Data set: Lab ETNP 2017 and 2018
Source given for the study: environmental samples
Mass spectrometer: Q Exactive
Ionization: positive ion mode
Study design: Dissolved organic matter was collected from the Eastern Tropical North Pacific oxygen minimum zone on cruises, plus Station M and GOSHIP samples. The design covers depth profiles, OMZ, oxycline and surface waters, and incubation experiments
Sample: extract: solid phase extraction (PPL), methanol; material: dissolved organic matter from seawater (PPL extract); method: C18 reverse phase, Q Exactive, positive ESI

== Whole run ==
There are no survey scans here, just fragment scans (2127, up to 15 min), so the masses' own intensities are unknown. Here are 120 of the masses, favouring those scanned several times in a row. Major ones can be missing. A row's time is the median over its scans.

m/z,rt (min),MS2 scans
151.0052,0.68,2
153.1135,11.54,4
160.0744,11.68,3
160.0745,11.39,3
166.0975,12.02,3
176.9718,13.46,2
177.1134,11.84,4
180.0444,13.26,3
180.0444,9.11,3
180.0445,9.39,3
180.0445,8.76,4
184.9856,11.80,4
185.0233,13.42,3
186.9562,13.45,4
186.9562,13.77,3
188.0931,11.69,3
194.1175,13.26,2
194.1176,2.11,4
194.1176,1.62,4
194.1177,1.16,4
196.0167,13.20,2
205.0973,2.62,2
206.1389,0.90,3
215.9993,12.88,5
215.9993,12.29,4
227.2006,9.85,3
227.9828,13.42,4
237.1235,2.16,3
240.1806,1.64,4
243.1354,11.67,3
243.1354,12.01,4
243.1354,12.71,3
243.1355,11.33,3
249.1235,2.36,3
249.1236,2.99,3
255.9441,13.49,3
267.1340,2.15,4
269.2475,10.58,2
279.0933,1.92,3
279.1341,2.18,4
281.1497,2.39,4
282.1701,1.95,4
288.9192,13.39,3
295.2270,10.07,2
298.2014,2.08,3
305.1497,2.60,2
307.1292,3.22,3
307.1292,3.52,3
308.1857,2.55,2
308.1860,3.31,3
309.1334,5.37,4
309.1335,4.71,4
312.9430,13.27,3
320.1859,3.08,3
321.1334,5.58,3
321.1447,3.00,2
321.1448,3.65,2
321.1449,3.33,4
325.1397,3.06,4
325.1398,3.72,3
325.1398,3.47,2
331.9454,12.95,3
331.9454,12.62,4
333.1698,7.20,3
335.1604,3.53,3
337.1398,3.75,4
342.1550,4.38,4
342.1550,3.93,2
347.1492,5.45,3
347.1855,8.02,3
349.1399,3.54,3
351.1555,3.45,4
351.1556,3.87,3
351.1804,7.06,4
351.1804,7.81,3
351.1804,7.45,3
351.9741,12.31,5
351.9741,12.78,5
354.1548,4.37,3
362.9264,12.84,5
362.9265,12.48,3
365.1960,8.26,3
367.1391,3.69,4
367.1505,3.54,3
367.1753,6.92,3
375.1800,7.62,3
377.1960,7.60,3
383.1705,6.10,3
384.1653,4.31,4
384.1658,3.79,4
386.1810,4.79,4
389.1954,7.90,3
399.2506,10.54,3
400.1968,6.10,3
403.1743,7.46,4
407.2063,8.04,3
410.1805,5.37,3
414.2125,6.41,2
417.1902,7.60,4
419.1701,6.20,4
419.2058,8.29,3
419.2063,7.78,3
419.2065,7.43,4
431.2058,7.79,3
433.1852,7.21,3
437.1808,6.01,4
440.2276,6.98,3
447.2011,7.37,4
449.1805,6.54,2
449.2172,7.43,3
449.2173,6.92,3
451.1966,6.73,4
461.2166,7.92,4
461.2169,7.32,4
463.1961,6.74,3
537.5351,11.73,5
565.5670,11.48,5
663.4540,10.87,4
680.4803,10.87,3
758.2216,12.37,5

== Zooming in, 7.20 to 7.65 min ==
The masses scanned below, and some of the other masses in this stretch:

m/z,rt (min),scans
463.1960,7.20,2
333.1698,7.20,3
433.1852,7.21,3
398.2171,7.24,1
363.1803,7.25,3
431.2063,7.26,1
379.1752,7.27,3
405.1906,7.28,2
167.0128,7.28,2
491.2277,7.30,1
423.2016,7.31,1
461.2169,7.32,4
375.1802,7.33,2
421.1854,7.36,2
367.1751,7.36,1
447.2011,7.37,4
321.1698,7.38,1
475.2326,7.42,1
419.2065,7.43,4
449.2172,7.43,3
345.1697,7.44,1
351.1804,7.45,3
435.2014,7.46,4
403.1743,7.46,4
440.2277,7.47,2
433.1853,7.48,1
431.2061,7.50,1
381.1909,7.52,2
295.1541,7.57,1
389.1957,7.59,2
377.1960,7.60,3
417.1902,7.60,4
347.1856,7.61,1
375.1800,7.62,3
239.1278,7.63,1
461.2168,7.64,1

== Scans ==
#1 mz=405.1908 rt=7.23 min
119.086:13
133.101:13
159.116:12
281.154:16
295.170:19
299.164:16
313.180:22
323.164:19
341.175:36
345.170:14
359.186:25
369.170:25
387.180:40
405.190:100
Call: Likely formula C22H28O7 ([M+H]+, ion C22H29O7+). Confidence 0.82.
Peak assignments:
405.190 = precursor
387.180 = C22H27O6+ (H2O lost)
369.170 = C22H25O5+ (2 H2O lost)
359.186 = C21H27O5+ (CH2O2 lost)
345.170 = C20H25O5+ (C2H4O2 lost)
341.175 = C21H25O4+ (CH2O2 + H2O lost)
323.164 = C21H23O3+
313.180 = C20H25O3+ (C2H4O4 lost)
299.164 = C19H23O3+
295.170 = C20H23O2+
281.154 = C19H21O2+
159.116 = C12H15+
133.101 = C10H13+
119.086 = C9H11+

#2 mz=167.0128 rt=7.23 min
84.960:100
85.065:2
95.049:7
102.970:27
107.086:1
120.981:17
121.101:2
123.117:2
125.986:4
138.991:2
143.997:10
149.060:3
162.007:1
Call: Reads as inorganic or metal-containing ion. Confidence 0.80.

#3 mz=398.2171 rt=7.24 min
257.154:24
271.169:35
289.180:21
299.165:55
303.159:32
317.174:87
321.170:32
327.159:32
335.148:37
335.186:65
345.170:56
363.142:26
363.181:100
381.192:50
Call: Likely formula C20H28O7 ([M+NH4]+, ion C20H32NO7+). Confidence 0.95.
Peak assignments:
381.192 = C20H29O7+ (NH3 lost)
363.181 = C20H27O6+ (H2O + NH3 lost)
345.170 = C20H25O5+ (2 H2O + NH3 lost)
335.186 = C19H27O5+ (CH5NO2 lost)
335.148 = C18H23O6+
327.159 = C20H23O4+
321.170 = C18H25O5+ (C2H7NO2 lost)
317.174 = C19H25O4+
303.159 = C18H23O4+
299.165 = C19H23O3+
289.180 = C18H25O3+
271.169 = C18H23O2+
257.154 = C17H21O2+

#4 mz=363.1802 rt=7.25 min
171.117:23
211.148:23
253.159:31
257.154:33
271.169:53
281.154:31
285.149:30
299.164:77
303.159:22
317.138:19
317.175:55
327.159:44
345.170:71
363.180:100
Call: Ion formula C20H27O6+; adduct and structure open. Confidence 1.00.
Peak assignments:
363.180 = precursor
345.170 = C20H25O5+ (H2O lost)
327.159 = C20H23O4+ (2 H2O lost)
317.175 = C19H25O4+ (CH2O2 lost)
317.138 = C18H21O5+ (C2H6O lost)
303.159 = C18H23O4+ (C2H4O2 lost)
299.164 = C19H23O3+ (CH2O2 + H2O lost)
285.149 = C18H21O3+ (C2H6O3 lost)
281.154 = C19H21O2+
271.169 = C18H23O2+ (C2H4O4 lost)
257.154 = C17H21O2+
253.159 = C18H21O+
211.148 = C16H19+
171.117 = C13H15+

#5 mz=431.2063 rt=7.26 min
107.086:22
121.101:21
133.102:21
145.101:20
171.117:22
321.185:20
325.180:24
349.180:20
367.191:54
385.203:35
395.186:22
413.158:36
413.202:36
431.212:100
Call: Likely formula C24H30O7 ([M+H]+, ion C24H31O7+). Confidence 0.83.
Peak assignments:
431.212 = precursor
395.186 = C24H27O5+ (2 H2O lost)
367.191 = C23H27O4+ (CH2O2 + H2O lost)
349.180 = C23H25O3+
325.180 = C21H25O3+
321.185 = C22H25O2+
171.117 = C13H15+
145.101 = C11H13+
133.102 = C10H13+
121.101 = C9H13+
107.086 = C8H11+

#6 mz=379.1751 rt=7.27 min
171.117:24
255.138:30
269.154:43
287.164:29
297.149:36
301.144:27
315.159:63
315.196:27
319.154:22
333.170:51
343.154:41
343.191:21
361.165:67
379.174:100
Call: Likely formula C20H26O7 ([M+H]+, ion C20H27O7+). Confidence 0.90.
Peak assignments:
379.174 = precursor
361.165 = C20H25O6+ (H2O lost)
343.154 = C20H23O5+ (2 H2O lost)
333.170 = C19H25O5+ (CH2O2 lost)
319.154 = C18H23O5+ (C2H4O2 lost)
315.159 = C19H23O4+ (CH2O2 + H2O lost)
301.144 = C18H21O4+ (C2H6O3 lost)
297.149 = C19H21O3+
287.164 = C18H23O3+ (C2H4O4 lost)
269.154 = C18H21O2+
255.138 = C17H19O2+
171.117 = C13H15+

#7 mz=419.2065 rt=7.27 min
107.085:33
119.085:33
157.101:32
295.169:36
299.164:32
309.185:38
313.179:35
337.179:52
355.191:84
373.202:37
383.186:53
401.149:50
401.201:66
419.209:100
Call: Ion formula C23H31O7+; adduct and structure open. Confidence 0.94.
Peak assignments:
419.209 = precursor
383.186 = C23H27O5+ (2 H2O lost)
373.202 = C22H29O5+ (CH2O2 lost)
355.191 = C22H27O4+ (CH2O2 + H2O lost)
337.179 = C22H25O3+
313.179 = C20H25O3+
309.185 = C21H25O2+
299.164 = C19H23O3+
295.169 = C20H23O2+
157.101 = C12H13+
119.085 = C9H11+
107.085 = C8H11+

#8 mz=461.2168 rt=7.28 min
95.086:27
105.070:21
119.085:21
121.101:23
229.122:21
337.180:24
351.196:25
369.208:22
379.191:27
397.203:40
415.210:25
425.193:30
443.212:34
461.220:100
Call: Likely formula C25H32O8 ([M+H]+, ion C25H33O8+). Confidence 0.85.
Peak assignments:
461.220 = precursor
379.191 = C24H27O4+
369.208 = C23H29O4+ (C2H4O4 lost)
351.196 = C23H27O3+
337.180 = C22H25O3+
229.122 = C15H17O2+
121.101 = C9H13+
119.085 = C9H11+
105.070 = C8H9+
95.086 = C7H11+

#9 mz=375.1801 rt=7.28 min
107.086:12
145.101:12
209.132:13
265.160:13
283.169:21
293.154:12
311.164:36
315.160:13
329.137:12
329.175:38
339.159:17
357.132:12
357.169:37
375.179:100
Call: Ion formula C21H27O6+; adduct and structure open. Confidence 1.00.
Peak assignments:
375.179 = precursor
357.169 = C21H25O5+ (H2O lost)
339.159 = C21H23O4+ (2 H2O lost)
329.175 = C20H25O4+ (CH2O2 lost)
315.160 = C19H23O4+ (C2H4O2 lost)
311.164 = C20H23O3+ (CH2O2 + H2O lost)
293.154 = C20H21O2+
283.169 = C19H23O2+ (C2H4O4 lost)
145.101 = C11H13+
107.086 = C8H11+

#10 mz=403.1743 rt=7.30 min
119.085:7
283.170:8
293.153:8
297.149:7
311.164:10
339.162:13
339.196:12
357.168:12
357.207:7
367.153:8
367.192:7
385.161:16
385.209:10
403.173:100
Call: Best ion formula, uncertain: C22H27O7+. A better scan would help confirm this. Confidence 0.78.
Peak assignments:
403.173 = precursor
311.164 = C20H23O3+ (C2H4O4 lost)
297.149 = C19H21O3+
293.153 = C20H21O2+
283.170 = C19H23O2+
119.085 = C9H11+

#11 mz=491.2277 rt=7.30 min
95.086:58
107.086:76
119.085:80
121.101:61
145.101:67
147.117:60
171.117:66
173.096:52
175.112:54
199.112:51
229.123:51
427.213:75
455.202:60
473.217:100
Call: Likely formula C26H34O9 ([M+H]+, ion C26H35O9+). Confidence 0.90.
Peak assignments:
473.217 = C26H33O8+ (H2O lost)
427.213 = C25H31O6+ (CH2O2 + H2O lost)
229.123 = C15H17O2+
199.112 = C14H15O+
175.112 = C12H15O+
173.096 = C12H13O+
171.117 = C13H15+
147.117 = C11H15+
145.101 = C11H13+
121.101 = C9H13+
119.085 = C9H11+
107.086 = C8H11+
95.086 = C7H11+
Chance of each structure for C26H34O9 [M+H]+:
Terreusterpene D, C=C1CC2C3(C)CCC(=O)C(C)(C)C3C(=O)C3(O)OC(=O)C(C1(C)C(=O)C(C)(O)C(=O)OC)C23C, p=0.19
C=C1CC2C3(C)C(O)CC(=O)C(C)(C)C3C(=O)C(O)C2(C)C2C(=O)OC(C)(C(=O)OC)C(=O)C12C (in silico), p=0.03
not listed, p=0.78

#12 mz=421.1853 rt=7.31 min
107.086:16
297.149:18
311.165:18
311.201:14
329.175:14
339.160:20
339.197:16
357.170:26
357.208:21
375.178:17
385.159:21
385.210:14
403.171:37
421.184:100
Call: Best ion formula, uncertain: C22H29O8+. Confidence 0.85.
Peak assignments:
421.184 = precursor
357.170 = C21H25O5+ (CH2O2 + H2O lost)
339.160 = C21H23O4+
329.175 = C20H25O4+ (C2H4O4 lost)
311.165 = C20H23O3+
297.149 = C19H21O3+
107.086 = C8H11+

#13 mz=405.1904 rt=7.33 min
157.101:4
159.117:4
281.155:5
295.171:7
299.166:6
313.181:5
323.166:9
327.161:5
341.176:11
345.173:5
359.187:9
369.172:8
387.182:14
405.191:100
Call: Likely formula C22H28O7 ([M+H]+, ion C22H29O7+).

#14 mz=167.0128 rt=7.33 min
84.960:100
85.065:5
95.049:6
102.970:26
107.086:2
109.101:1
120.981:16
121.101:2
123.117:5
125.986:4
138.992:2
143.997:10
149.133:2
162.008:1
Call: Reads as inorganic or metal-containing ion. Confidence 0.80.

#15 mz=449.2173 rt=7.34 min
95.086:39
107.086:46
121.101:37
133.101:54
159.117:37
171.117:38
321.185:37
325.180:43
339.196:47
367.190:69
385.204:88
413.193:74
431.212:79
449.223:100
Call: Likely formula C24H32O8 ([M+H]+, ion C24H33O8+). Confidence 0.83.
Peak assignments:
367.190 = C23H27O4+
339.196 = C22H27O3+
325.180 = C21H25O3+
321.185 = C22H25O2+
171.117 = C13H15+
159.117 = C12H15+
133.101 = C10H13+
121.101 = C9H13+
107.086 = C8H11+
95.086 = C7H11+

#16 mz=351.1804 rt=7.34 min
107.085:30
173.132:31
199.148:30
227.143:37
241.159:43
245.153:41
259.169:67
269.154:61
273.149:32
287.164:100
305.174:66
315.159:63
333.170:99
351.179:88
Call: Likely formula C19H26O6 ([M+H]+, ion C19H27O6+). Confidence 0.94.
Peak assignments:
351.179 = precursor
333.170 = C19H25O5+ (H2O lost)
315.159 = C19H23O4+ (2 H2O lost)
305.174 = C18H25O4+ (CH2O2 lost)
287.164 = C18H23O3+ (CH2O2 + H2O lost)
273.149 = C17H21O3+ (C2H6O3 lost)
269.154 = C18H21O2+
259.169 = C17H23O2+ (C2H4O4 lost)
245.153 = C16H21O2+
241.159 = C17H21O+
227.143 = C16H19O+
199.148 = C15H19+
173.132 = C13H17+
107.085 = C8H11+

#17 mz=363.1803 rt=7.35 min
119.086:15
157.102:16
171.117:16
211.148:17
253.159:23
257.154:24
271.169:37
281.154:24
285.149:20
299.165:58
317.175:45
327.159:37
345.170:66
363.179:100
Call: Ion formula C20H27O6+; adduct and structure open. Confidence 1.00.
Peak assignments:
363.179 = precursor
345.170 = C20H25O5+ (H2O lost)
327.159 = C20H23O4+ (2 H2O lost)
317.175 = C19H25O4+ (CH2O2 lost)
299.165 = C19H23O3+ (CH2O2 + H2O lost)
285.149 = C18H21O3+ (C2H6O3 lost)
281.154 = C19H21O2+
271.169 = C18H23O2+ (C2H4O4 lost)
257.154 = C17H21O2+
253.159 = C18H21O+
211.148 = C16H19+
171.117 = C13H15+
157.102 = C12H13+
119.086 = C9H11+

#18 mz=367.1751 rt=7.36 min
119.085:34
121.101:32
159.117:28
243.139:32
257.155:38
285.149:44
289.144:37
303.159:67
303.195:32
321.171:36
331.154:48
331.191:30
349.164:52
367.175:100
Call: Likely formula C19H26O7 ([M+H]+, ion C19H27O7+). Confidence 0.92.
Peak assignments:
367.175 = precursor
349.164 = C19H25O6+ (H2O lost)
331.154 = C19H23O5+ (2 H2O lost)
321.171 = C18H25O5+ (CH2O2 lost)
303.159 = C18H23O4+ (CH2O2 + H2O lost)
289.144 = C17H21O4+ (C2H6O3 lost)
285.149 = C18H21O3+
257.155 = C17H21O2+
243.139 = C16H19O2+
159.117 = C12H15+
121.101 = C9H13+
119.085 = C9H11+

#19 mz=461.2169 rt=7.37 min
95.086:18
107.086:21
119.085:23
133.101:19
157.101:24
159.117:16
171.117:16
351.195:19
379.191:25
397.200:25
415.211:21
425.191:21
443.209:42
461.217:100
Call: Likely formula C25H32O8 ([M+H]+, ion C25H33O8+). Confidence 0.83.
Peak assignments:
461.217 = precursor
415.211 = C24H31O6+ (CH2O2 lost)
379.191 = C24H27O4+
351.195 = C23H27O3+
171.117 = C13H15+
159.117 = C12H15+
157.101 = C12H13+
133.101 = C10H13+
119.085 = C9H11+
107.086 = C8H11+
95.086 = C7H11+

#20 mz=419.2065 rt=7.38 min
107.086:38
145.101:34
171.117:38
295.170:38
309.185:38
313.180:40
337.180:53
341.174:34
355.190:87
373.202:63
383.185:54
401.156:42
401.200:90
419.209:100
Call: Likely formula C23H30O7 ([M+H]+, ion C23H31O7+). Confidence 0.77.
Peak assignments:
419.209 = precursor
383.185 = C23H27O5+ (2 H2O lost)
373.202 = C22H29O5+ (CH2O2 lost)
355.190 = C22H27O4+ (CH2O2 + H2O lost)
341.174 = C21H25O4+ (C2H6O3 lost)
337.180 = C22H25O3+
313.180 = C20H25O3+
309.185 = C21H25O2+
295.170 = C20H23O2+
171.117 = C13H15+
145.101 = C11H13+
107.086 = C8H11+

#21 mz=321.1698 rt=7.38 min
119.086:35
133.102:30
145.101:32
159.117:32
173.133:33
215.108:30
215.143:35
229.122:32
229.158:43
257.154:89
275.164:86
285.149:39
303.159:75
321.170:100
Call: Ion formula C18H25O5+; adduct and structure open. Confidence 1.00.
Peak assignments:
321.170 = precursor
303.159 = C18H23O4+ (H2O lost)
285.149 = C18H21O3+ (2 H2O lost)
275.164 = C17H23O3+ (CH2O2 lost)
257.154 = C17H21O2+ (CH2O2 + H2O lost)
229.158 = C16H21O+ (C2H4O4 lost)
229.122 = C15H17O2+ (C3H8O3 lost)
215.143 = C15H19O+
215.108 = C14H15O2+
173.133 = C13H17+
159.117 = C12H15+
145.101 = C11H13+
133.102 = C10H13+
119.086 = C9H11+

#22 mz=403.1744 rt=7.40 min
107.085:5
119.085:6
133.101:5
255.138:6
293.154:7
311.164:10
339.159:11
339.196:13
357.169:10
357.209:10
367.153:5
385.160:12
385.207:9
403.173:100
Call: Neutral losses: 2 H2O to 367.153, CH2O2 to 357.169, CH2O2 + H2O to 339.159. Low-mass fragments fit 133.101 C10H13+, 119.085 C9H11+, 107.085 C8H11+.

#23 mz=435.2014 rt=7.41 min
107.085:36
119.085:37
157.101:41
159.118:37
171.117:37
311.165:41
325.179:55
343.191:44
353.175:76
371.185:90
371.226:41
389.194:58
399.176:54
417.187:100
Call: Neutral losses: CH2O2 + H2O to 371.185. Low-mass fragments fit 171.117 C13H15+, 157.101 C12H13+, 119.085 C9H11+, 107.085 C8H11+.

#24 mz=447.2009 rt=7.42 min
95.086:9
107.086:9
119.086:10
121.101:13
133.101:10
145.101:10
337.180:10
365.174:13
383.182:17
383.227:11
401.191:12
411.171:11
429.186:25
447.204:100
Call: Ion formula C24H31O8+; adduct and structure open. Confidence 0.93.
Peak assignments:
447.204 = precursor
365.174 = C23H25O4+
337.180 = C22H25O3+
145.101 = C11H13+
133.101 = C10H13+
121.101 = C9H13+
119.086 = C9H11+
107.086 = C8H11+
95.086 = C7H11+

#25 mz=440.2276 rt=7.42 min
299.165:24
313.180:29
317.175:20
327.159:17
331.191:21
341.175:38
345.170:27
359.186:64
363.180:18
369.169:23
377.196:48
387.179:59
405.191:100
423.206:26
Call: Likely formula C22H30O8 ([M+NH4]+, ion C22H34NO8+). Confidence 0.91.
Peak assignments:
405.191 = C22H29O7+ (H2O + NH3 lost)
377.196 = C21H29O6+ (CH5NO2 lost)
369.169 = C22H25O5+
363.180 = C20H27O6+ (C2H7NO2 lost)
359.186 = C21H27O5+
345.170 = C20H25O5+
341.175 = C21H25O4+
331.191 = C20H27O4+
327.159 = C20H23O4+
317.175 = C19H25O4+
313.180 = C20H25O3+

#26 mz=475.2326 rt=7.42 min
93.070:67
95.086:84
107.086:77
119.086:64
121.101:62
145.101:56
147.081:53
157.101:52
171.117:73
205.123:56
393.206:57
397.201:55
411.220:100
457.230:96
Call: Best ion formula, uncertain: C26H35O8+. Confidence 0.80.
Peak assignments:
397.201 = C24H29O5+ (C2H6O3 lost)
393.206 = C25H29O4+
205.123 = C13H17O2+
171.117 = C13H15+
157.101 = C12H13+
147.081 = C10H11O+
145.101 = C11H13+
121.101 = C9H13+
119.086 = C9H11+
107.086 = C8H11+
95.086 = C7H11+
93.070 = C7H9+

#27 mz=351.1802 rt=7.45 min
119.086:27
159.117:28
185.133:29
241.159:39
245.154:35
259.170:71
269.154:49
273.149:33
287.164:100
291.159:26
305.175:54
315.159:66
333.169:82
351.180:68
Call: Likely formula C19H26O6 ([M+H]+, ion C19H27O6+). Confidence 0.91.
Peak assignments:
351.180 = precursor
333.169 = C19H25O5+ (H2O lost)
315.159 = C19H23O4+ (2 H2O lost)
305.175 = C18H25O4+ (CH2O2 lost)
291.159 = C17H23O4+ (C2H4O2 lost)
287.164 = C18H23O3+ (CH2O2 + H2O lost)
273.149 = C17H21O3+ (C2H6O3 lost)
269.154 = C18H21O2+
259.170 = C17H23O2+ (C2H4O4 lost)
245.154 = C16H21O2+
241.159 = C17H21O+
185.133 = C14H17+
159.117 = C12H15+
119.086 = C9H11+

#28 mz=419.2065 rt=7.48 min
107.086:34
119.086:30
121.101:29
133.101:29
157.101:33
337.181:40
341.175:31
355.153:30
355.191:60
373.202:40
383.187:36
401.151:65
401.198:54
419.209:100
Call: Ion formula C23H31O7+; adduct and structure open. Confidence 0.94.
Peak assignments:
419.209 = precursor
383.187 = C23H27O5+ (2 H2O lost)
373.202 = C22H29O5+ (CH2O2 lost)
355.191 = C22H27O4+ (CH2O2 + H2O lost)
341.175 = C21H25O4+ (C2H6O3 lost)
337.181 = C22H25O3+
157.101 = C12H13+
133.101 = C10H13+
121.101 = C9H13+
119.086 = C9H11+
107.086 = C8H11+

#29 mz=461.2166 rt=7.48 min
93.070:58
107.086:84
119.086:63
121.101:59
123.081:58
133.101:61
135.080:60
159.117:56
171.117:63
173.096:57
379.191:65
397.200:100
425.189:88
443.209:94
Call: Likely formula C25H32O8 ([M+H]+, ion C25H33O8+). Confidence 0.83.
Peak assignments:
397.200 = C24H29O5+ (CH2O2 + H2O lost)
379.191 = C24H27O4+
173.096 = C12H13O+
171.117 = C13H15+
159.117 = C12H15+
135.080 = C9H11O+
133.101 = C10H13+
123.081 = C8H11O+
121.101 = C9H13+
119.086 = C9H11+
107.086 = C8H11+
93.070 = C7H9+

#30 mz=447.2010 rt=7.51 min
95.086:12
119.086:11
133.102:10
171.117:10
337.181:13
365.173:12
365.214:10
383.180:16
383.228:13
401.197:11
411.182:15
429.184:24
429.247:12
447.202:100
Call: Ion formula C24H31O8+; adduct and structure open. Confidence 0.93.
Peak assignments:
447.202 = precursor
411.182 = C24H27O6+ (2 H2O lost)
401.197 = C23H29O6+ (CH2O2 lost)
171.117 = C13H15+
133.102 = C10H13+
119.086 = C9H11+
95.086 = C7H11+

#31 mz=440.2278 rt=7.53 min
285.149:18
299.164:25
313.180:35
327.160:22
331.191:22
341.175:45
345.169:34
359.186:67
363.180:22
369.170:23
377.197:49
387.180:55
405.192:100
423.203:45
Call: Likely formula C22H30O8 ([M+NH4]+, ion C22H34NO8+). A better scan would help confirm this. Confidence 0.90.
Peak assignments:
405.192 = C22H29O7+ (H2O + NH3 lost)
387.180 = C22H27O6+ (2 H2O + NH3 lost)
377.197 = C21H29O6+ (CH5NO2 lost)
369.170 = C22H25O5+
363.180 = C20H27O6+ (C2H7NO2 lost)
359.186 = C21H27O5+
345.169 = C20H25O5+
341.175 = C21H25O4+
331.191 = C20H27O4+
327.160 = C20H23O4+
313.180 = C20H25O3+
299.164 = C19H23O3+

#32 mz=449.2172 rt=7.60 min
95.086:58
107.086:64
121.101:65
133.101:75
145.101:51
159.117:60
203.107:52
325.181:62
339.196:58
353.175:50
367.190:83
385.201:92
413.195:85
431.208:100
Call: Likely formula C24H32O8 ([M+H]+, ion C24H33O8+). Confidence 0.83.
Peak assignments:
431.208 = C24H31O7+ (H2O lost)
385.201 = C23H29O5+ (CH2O2 + H2O lost)
367.190 = C23H27O4+
353.175 = C22H25O4+
339.196 = C22H27O3+
325.181 = C21H25O3+
203.107 = C13H15O2+
159.117 = C12H15+
145.101 = C11H13+
133.101 = C10H13+
121.101 = C9H13+
107.086 = C8H11+
95.086 = C7H11+

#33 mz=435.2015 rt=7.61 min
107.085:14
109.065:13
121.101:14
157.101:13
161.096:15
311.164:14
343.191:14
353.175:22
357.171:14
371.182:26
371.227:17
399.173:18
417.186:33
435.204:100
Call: Best ion formula, uncertain: C23H31O8+. Confidence 0.72.
Peak assignments:
435.204 = precursor
357.171 = C21H25O5+ (C2H6O3 lost)
353.175 = C22H25O4+
343.191 = C21H27O4+ (C2H4O4 lost)
311.164 = C20H23O3+
161.096 = C11H13O+
157.101 = C12H13+
121.101 = C9H13+
109.065 = C7H9O+
107.085 = C8H11+

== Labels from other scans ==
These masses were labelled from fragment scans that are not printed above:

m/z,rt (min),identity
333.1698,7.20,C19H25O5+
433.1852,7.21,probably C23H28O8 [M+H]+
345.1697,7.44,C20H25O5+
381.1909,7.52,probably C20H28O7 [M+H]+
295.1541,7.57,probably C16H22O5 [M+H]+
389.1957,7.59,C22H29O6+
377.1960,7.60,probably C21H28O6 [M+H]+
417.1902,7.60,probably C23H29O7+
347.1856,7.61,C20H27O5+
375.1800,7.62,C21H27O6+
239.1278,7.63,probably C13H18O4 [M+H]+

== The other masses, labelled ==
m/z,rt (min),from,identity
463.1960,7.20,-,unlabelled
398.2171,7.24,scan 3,probably C20H28O7 [M+NH4]+
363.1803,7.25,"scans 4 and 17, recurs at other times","C20H27O6+ (perhaps background, or a peak's tail)"
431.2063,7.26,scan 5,probably C24H30O7 [M+H]+
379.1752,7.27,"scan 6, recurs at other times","probably C20H26O7 [M+H]+ (perhaps background, or a peak's tail)"
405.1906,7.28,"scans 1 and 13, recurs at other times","probably C22H28O7 [M+H]+ (perhaps background, or a peak's tail)"
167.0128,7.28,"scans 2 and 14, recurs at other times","probably an inorganic or metal-containing ion (perhaps background, or a peak's tail)"
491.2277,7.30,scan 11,probably C26H34O9 [M+H]+
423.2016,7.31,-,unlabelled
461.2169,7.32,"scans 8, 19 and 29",probably C25H32O8 [M+H]+
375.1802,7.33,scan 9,C21H27O6+
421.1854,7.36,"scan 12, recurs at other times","tentatively C22H29O8+ (perhaps background, or a peak's tail)"
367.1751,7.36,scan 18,probably C19H26O7 [M+H]+
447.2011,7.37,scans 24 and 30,C24H31O8+
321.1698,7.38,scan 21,C18H25O5+
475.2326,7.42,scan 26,tentatively C26H35O8+
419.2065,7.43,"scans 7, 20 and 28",probably C23H30O7 [M+H]+
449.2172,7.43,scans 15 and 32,probably C24H32O8 [M+H]+
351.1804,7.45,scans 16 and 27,probably C19H26O6 [M+H]+
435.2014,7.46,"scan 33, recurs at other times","tentatively C23H31O8+ (perhaps background, or a peak's tail)"
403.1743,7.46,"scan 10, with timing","tentatively C22H27O7+, though it may just be [M+Na]+ of the molecule that gives 381.1909 (C20H28O7)"
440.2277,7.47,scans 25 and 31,probably C22H30O8 [M+NH4]+
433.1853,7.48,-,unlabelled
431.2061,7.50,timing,probably [M+H-H2O]+ of the molecule that gives 449.2172 (C24H32O8)
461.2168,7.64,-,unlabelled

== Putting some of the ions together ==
- At 7.43 min, 2 masses probably come from one molecule, C24H32O8: 449.2172 [M+H]+ and 431.2061 [M+H-H2O]+.